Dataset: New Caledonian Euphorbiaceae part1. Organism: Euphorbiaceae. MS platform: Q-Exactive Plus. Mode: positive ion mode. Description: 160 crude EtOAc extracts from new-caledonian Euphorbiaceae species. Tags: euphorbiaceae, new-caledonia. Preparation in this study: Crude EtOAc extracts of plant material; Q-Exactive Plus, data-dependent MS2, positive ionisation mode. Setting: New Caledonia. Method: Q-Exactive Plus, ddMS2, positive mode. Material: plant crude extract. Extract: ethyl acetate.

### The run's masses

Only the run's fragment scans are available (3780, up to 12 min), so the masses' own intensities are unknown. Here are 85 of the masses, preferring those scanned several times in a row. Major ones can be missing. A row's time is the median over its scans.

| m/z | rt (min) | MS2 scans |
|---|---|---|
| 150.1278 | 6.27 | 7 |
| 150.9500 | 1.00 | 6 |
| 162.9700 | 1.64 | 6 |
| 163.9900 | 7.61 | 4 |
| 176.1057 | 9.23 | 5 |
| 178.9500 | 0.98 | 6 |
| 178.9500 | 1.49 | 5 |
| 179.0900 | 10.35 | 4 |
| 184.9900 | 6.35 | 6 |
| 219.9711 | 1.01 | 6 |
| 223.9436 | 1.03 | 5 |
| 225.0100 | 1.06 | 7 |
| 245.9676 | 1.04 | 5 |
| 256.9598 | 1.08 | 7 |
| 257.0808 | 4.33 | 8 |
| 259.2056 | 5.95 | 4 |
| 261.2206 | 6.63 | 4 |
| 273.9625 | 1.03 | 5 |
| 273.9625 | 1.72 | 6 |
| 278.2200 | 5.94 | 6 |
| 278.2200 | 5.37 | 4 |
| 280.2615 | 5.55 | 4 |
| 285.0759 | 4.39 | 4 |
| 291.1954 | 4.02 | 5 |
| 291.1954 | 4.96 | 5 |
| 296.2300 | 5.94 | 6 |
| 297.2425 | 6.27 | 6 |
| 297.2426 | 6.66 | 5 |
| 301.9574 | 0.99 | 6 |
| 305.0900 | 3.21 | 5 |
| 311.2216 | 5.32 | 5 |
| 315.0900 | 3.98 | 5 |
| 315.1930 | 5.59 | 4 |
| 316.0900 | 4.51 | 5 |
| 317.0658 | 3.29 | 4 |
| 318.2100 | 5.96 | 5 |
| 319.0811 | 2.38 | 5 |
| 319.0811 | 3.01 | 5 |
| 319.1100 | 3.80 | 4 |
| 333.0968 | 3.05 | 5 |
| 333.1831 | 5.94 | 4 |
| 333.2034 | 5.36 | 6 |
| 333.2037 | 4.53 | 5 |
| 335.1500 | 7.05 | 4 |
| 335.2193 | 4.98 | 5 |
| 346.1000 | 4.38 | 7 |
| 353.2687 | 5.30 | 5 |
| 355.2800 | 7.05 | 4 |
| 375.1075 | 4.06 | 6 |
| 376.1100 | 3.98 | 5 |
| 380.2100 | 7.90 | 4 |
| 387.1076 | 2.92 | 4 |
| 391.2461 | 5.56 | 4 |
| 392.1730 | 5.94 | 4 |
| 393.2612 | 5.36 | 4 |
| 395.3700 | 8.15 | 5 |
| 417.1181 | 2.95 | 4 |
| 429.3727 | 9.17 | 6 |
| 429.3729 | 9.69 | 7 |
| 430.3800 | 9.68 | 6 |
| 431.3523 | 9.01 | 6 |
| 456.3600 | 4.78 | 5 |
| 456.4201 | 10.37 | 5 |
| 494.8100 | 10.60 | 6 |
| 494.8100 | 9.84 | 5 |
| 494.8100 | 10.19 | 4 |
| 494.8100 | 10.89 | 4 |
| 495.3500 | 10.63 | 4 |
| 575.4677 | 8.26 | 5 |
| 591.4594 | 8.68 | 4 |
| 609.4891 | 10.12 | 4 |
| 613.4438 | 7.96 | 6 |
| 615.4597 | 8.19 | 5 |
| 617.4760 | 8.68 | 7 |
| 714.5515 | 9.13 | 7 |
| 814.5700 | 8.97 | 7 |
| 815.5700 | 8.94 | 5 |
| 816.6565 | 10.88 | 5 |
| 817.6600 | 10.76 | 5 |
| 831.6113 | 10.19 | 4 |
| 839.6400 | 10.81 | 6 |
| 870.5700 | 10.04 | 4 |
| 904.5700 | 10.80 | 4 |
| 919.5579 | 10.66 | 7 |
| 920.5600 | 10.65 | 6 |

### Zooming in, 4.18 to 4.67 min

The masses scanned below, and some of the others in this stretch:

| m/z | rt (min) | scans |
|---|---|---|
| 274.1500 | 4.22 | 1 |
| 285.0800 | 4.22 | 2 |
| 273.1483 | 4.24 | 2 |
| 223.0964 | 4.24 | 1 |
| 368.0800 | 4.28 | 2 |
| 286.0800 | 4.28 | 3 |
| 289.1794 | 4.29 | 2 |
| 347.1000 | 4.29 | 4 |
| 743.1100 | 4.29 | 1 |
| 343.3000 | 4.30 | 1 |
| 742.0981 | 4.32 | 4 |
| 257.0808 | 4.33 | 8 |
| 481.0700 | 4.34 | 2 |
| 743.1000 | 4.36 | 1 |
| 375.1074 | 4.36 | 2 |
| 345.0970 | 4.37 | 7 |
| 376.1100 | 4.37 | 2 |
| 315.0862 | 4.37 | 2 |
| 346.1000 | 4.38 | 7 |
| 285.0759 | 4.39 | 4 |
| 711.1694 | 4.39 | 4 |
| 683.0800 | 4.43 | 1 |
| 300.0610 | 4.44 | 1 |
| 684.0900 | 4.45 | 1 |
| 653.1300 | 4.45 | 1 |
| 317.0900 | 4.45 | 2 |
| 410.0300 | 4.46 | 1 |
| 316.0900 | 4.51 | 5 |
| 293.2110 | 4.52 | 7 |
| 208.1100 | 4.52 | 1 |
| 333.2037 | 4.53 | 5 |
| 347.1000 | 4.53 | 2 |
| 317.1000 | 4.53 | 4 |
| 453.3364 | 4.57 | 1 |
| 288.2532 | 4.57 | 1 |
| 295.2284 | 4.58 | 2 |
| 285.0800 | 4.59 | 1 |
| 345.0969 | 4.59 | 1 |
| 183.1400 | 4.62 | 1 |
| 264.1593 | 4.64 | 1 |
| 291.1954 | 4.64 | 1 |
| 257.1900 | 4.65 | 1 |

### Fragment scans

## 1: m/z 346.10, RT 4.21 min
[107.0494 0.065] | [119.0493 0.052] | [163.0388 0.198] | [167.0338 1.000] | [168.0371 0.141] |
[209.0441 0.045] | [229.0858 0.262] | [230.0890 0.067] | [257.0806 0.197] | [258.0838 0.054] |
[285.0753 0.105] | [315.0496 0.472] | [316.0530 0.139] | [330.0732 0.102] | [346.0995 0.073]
Ion C18H17O7+, likely [M+H]+ of C18H16O7; structure open. What was isolated is the M+1 isotope of that ion. (p = 0.93)

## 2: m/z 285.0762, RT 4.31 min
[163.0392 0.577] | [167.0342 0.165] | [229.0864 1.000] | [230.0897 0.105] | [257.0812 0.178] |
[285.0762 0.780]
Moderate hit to Prunetin, COc1cc(O)c2c(=O)c(-c3ccc(O)cc3)coc2c1; C16H12O5 as [M+H]+. The formula is firmer than the structure.
Assigned peaks:
285.0762: C16H13O5+ precursor
257.0812: C15H13O4+
229.0864: C14H13O3+
167.0342: C8H7O4+
163.0392: C9H7O3+

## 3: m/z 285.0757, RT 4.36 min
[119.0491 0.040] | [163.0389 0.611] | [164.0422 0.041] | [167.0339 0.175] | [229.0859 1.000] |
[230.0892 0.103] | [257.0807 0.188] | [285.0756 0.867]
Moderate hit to Prunetin, Oc1cc(OC)cc2occ(-c3ccc(O)cc3)c(=O)c12; C16H12O5 as [M+H]+. The formula is firmer than the structure.
Assigned peaks:
285.0756: C16H13O5+ precursor
257.0807: C15H13O4+
229.0859: C14H13O3+
167.0339: C8H7O4+
163.0389: C9H7O3+

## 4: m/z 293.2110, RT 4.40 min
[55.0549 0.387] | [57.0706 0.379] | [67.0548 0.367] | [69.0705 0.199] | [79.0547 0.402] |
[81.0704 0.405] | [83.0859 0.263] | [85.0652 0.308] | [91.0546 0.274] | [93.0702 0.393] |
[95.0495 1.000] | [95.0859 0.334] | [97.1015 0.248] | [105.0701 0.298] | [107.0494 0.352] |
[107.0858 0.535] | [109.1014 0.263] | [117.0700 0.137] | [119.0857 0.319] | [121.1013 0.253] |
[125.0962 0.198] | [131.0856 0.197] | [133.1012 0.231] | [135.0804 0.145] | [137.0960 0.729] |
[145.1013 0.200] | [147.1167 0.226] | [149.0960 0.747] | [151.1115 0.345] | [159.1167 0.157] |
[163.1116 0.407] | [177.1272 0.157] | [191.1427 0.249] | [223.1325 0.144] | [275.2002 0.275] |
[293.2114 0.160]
Lipid FA 18:3;O2 (C18H30O4, [M+H-H2O]+), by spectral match.
Assigned peaks:
293.2114: C18H29O3+ precursor
275.2002: C18H27O2+
223.1325: C13H19O3+
177.1272: C12H17O+
163.1116: C11H15O+
159.1167: C12H15+
149.0960: C10H13O+
147.1167: C11H15+
145.1013: C11H13+
137.0960: C9H13O+
135.0804: C9H11O+
133.1012: C10H13+
131.0856: C10H11+
125.0962: C8H13O+
121.1013: C9H13+
119.0857: C9H11+
117.0700: C9H9+
109.1014: C8H13+
107.0858: C8H11+
107.0494: C7H7O+
105.0701: C8H9+
97.1015: C7H13+
95.0859: C7H11+
95.0495: C6H7O+
93.0702: C7H9+
91.0546: C7H7+
83.0859: C6H11+
81.0704: C6H9+
79.0547: C6H7+
69.0705: C5H9+
67.0548: C5H7+
55.0549: C4H7+

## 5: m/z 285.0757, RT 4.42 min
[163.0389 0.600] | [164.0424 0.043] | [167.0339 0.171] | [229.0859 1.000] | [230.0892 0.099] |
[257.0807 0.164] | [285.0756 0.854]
[M+H]+ of C16H12O5. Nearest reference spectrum Prunetin, c1(O)cc(OC)cc2occ(-c3ccc(O)cc3)c(=O)c12; the fit is partial, so an isomer is as likely.
Assigned peaks:
285.0756: C16H13O5+ precursor
257.0807: C15H13O4+
229.0859: C14H13O3+
167.0339: C8H7O4+
163.0389: C9H7O3+

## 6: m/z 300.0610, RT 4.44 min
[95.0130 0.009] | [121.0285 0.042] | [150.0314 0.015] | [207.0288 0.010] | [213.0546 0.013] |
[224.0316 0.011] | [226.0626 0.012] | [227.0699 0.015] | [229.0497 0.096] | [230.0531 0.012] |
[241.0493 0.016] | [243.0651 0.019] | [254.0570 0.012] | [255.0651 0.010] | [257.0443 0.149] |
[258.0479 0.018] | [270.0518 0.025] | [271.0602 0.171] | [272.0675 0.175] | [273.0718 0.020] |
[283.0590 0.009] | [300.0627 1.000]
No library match. No formula scored well.

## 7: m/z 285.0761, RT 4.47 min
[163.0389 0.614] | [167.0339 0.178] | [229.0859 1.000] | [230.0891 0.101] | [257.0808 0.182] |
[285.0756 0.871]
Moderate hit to Prunetin, COc1cc(O)c2c(=O)c(-c3ccc(O)cc3)coc2c1; C16H12O5 as [M+H]+. The formula is firmer than the structure.
Assigned peaks:
285.0756: C16H13O5+ precursor
257.0808: C15H13O4+
229.0859: C14H13O3+
167.0339: C8H7O4+
163.0389: C9H7O3+

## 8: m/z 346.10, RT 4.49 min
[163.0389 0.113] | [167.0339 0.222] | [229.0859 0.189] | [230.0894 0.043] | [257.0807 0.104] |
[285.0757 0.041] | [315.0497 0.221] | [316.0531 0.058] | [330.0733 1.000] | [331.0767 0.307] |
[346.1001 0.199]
Ion C18H17O7+, likely [M+H]+ of C18H16O7; structure open. (p = 0.93) Likely class: Flavonoids. What was isolated is the M+1 isotope of that ion.

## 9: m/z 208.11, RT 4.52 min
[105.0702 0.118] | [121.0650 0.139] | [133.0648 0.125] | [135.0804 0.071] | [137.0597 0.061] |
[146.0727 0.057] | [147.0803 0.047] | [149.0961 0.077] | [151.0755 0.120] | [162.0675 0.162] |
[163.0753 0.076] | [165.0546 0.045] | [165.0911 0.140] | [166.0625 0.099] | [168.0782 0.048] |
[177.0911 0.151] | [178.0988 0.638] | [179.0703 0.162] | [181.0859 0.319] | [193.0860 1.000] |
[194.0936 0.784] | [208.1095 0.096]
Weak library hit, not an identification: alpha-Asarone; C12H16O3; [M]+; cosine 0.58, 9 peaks. No formula scored well. Low-mass fragments fit 149.0961 C10H13O+, 135.0804 C9H11O+, 121.0650 C8H9O+, 105.0702 C8H9+.

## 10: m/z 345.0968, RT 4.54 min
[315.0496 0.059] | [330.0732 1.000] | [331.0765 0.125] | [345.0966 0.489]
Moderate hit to Penduletin, COc1cc2oc(-c3ccc(O)cc3)c(OC)c(=O)c2c(O)c1OC; C18H16O7 as [M+H]+. The formula is firmer than the structure. The spectrum does not separate it from Ayanin (COc1cc(O)c2c(=O)c(OC)c(-c3ccc(OC)c(O)c3)oc2c1).
Assigned peaks:
345.0966: C18H17O7+ precursor
330.0732: C17H14O7+•
315.0496: C16H11O7+

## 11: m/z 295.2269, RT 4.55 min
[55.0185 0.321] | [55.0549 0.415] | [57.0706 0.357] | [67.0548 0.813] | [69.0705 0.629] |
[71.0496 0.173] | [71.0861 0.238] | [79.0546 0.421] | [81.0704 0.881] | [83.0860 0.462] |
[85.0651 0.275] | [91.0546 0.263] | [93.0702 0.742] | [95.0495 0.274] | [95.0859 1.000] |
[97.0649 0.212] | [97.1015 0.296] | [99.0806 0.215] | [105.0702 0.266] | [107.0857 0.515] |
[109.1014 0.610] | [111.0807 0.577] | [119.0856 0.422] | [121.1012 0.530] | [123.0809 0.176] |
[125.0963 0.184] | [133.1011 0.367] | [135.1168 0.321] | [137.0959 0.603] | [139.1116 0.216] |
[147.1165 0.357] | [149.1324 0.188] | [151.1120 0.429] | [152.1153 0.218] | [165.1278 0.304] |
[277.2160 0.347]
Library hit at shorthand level: FA 18:3;O | C18H30O3 | [M+H]+.
Assigned peaks:
277.2160: C18H29O2+
165.1278: C11H17O+
151.1120: C10H15O+
149.1324: C11H17+
147.1165: C11H15+
137.0959: C9H13O+
135.1168: C10H15+
133.1011: C10H13+
125.0963: C8H13O+
123.0809: C8H11O+
121.1012: C9H13+
119.0856: C9H11+
109.1014: C8H13+
107.0857: C8H11+
105.0702: C8H9+
99.0806: C6H11O+
97.1015: C7H13+
97.0649: C6H9O+
95.0859: C7H11+
95.0495: C6H7O+
93.0702: C7H9+
91.0546: C7H7+
83.0860: C6H11+
81.0704: C6H9+
79.0546: C6H7+
71.0861: C5H11+
71.0496: C4H7O+
69.0705: C5H9+
67.0548: C5H7+
57.0706: C4H9+
55.0549: C4H7+

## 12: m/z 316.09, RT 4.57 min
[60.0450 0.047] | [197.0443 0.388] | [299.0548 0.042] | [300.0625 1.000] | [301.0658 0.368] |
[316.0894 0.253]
Ion C17H15O6+, likely [M+H]+ of C17H14O6; structure open. (p = 0.71) Likely class: Flavonoids. What was isolated is the M+1 isotope of that ion.

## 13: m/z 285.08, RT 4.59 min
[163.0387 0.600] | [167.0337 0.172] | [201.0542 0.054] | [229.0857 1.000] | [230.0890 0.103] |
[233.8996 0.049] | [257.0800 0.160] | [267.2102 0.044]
Reads as calcium adduct ion (CaC15H17O3+). (p = 0.52)

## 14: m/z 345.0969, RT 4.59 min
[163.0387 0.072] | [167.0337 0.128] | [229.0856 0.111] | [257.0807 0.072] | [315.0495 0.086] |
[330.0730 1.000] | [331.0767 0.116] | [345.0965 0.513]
[M+H]+ of C18H16O7. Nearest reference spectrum Penduletin, COc1cc2oc(-c3ccc(O)cc3)c(OC)c(=O)c2c(O)c1OC; the fit is partial, so an isomer is as likely. Could also be Ayanin (COc1cc(O)c2c(=O)c(OC)c(-c3ccc(OC)c(O)c3)oc2c1).
Assigned peaks:
345.0965: C18H17O7+ precursor
330.0730: C17H14O7+•
315.0495: C16H11O7+
167.0337: C8H7O4+

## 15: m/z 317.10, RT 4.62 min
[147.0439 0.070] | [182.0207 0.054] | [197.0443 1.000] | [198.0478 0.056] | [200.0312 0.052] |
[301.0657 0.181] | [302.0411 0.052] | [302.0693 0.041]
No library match. No formula scored well.

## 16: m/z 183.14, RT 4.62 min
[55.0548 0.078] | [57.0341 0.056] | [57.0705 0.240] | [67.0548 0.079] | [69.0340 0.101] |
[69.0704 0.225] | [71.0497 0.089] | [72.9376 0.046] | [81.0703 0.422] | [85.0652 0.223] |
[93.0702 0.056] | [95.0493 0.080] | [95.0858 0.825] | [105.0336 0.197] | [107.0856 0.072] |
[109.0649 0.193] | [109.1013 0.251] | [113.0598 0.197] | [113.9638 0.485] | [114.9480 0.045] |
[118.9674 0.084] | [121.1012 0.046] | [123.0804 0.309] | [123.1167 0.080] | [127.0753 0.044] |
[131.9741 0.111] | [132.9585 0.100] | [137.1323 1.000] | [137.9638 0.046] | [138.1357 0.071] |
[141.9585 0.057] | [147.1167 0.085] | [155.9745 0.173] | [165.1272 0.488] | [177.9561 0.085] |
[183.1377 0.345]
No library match. No formula scored well. Low-mass fragments fit 113.0598 C6H9O2+, 109.1013 C8H13+, 109.0649 C7H9O+, 107.0856 C8H11+, 95.0858 C7H11+, 95.0493 C6H7O+, 93.0702 C7H9+, 85.0652 C5H9O+, 81.0703 C6H9+, 71.0497 C4H7O+, 69.0704 C5H9+, 69.0340 C4H5O+, 67.0548 C5H7+, 57.0705 C4H9+, 57.0341 C3H5O+, 55.0548 C4H7+.

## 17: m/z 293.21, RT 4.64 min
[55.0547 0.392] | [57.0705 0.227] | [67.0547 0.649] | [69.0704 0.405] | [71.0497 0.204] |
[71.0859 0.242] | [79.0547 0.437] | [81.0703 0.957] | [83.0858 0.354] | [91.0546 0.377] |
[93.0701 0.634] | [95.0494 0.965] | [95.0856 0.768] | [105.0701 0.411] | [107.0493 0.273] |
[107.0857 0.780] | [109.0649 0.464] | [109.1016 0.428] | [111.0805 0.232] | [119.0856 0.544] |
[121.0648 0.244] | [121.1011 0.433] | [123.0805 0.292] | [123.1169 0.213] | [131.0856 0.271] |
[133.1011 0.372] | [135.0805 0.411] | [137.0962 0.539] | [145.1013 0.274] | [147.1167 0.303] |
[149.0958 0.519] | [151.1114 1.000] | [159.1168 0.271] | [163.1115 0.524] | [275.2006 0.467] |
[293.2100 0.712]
[M+H-H2O]+ of FA 18:3;O2, C18H30O4; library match, given at the level the spectrum supports.
Assigned peaks:
293.2100: C18H29O3+ precursor
275.2006: C18H27O2+
163.1115: C11H15O+
159.1168: C12H15+
151.1114: C10H15O+
149.0958: C10H13O+
147.1167: C11H15+
145.1013: C11H13+
137.0962: C9H13O+
135.0805: C9H11O+
133.1011: C10H13+
131.0856: C10H11+
123.1169: C9H15+
123.0805: C8H11O+
121.1011: C9H13+
121.0648: C8H9O+
119.0856: C9H11+
111.0805: C7H11O+
109.1016: C8H13+
109.0649: C7H9O+
107.0857: C8H11+
107.0493: C7H7O+
105.0701: C8H9+
95.0856: C7H11+
95.0494: C6H7O+
93.0701: C7H9+
91.0546: C7H7+
83.0858: C6H11+
81.0703: C6H9+
79.0547: C6H7+
71.0497: C4H7O+
69.0704: C5H9+
67.0547: C5H7+
55.0547: C4H7+

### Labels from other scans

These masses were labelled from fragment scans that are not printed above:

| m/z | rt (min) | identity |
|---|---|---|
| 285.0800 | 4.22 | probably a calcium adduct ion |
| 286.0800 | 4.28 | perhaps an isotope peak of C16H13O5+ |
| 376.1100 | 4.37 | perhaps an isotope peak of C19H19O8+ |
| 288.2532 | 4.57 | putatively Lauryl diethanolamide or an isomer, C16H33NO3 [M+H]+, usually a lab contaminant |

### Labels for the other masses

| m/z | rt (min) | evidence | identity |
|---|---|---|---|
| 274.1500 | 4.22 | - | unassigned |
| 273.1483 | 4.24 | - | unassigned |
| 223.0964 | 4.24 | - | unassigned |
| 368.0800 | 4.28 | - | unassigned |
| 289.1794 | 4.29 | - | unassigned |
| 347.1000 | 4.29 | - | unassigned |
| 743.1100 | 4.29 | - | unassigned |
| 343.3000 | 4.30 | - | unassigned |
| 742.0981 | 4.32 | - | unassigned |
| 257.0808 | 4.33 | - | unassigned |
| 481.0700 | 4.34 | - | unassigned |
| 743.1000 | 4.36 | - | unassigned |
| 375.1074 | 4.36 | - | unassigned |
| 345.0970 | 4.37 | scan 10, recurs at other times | tentatively Penduletin or an isomer, C18H16O7 [M+H]+ (perhaps background, or a peak's tail) |
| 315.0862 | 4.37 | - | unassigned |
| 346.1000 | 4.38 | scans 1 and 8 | perhaps an isotope peak of C18H17O7+ |
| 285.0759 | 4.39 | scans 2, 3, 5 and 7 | tentatively Prunetin or an isomer, C16H12O5 [M+H]+ |
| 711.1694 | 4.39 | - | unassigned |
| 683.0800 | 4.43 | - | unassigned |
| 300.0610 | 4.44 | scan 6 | unassigned |
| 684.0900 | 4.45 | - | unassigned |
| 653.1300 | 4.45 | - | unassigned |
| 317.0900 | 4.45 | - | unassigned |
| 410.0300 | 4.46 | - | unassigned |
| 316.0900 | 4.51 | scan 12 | perhaps an isotope peak of C17H15O6+ |
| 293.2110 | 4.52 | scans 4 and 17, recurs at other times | putatively FA 18:3;O2, C18H30O4 [M+H-H2O]+ (perhaps background, or a peak's tail) |
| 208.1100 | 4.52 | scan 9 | unassigned |
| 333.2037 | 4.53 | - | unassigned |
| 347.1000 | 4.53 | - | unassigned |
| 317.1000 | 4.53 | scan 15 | unassigned |
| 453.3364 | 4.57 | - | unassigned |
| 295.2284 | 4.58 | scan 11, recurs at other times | putatively FA 18:3;O, C18H30O3 [M+H]+ (perhaps background, or a peak's tail) |
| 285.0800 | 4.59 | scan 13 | probably a calcium adduct ion |
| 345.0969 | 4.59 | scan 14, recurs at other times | tentatively Penduletin or an isomer, C18H16O7 [M+H]+ (perhaps background, or a peak's tail) |
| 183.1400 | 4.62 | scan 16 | unassigned |
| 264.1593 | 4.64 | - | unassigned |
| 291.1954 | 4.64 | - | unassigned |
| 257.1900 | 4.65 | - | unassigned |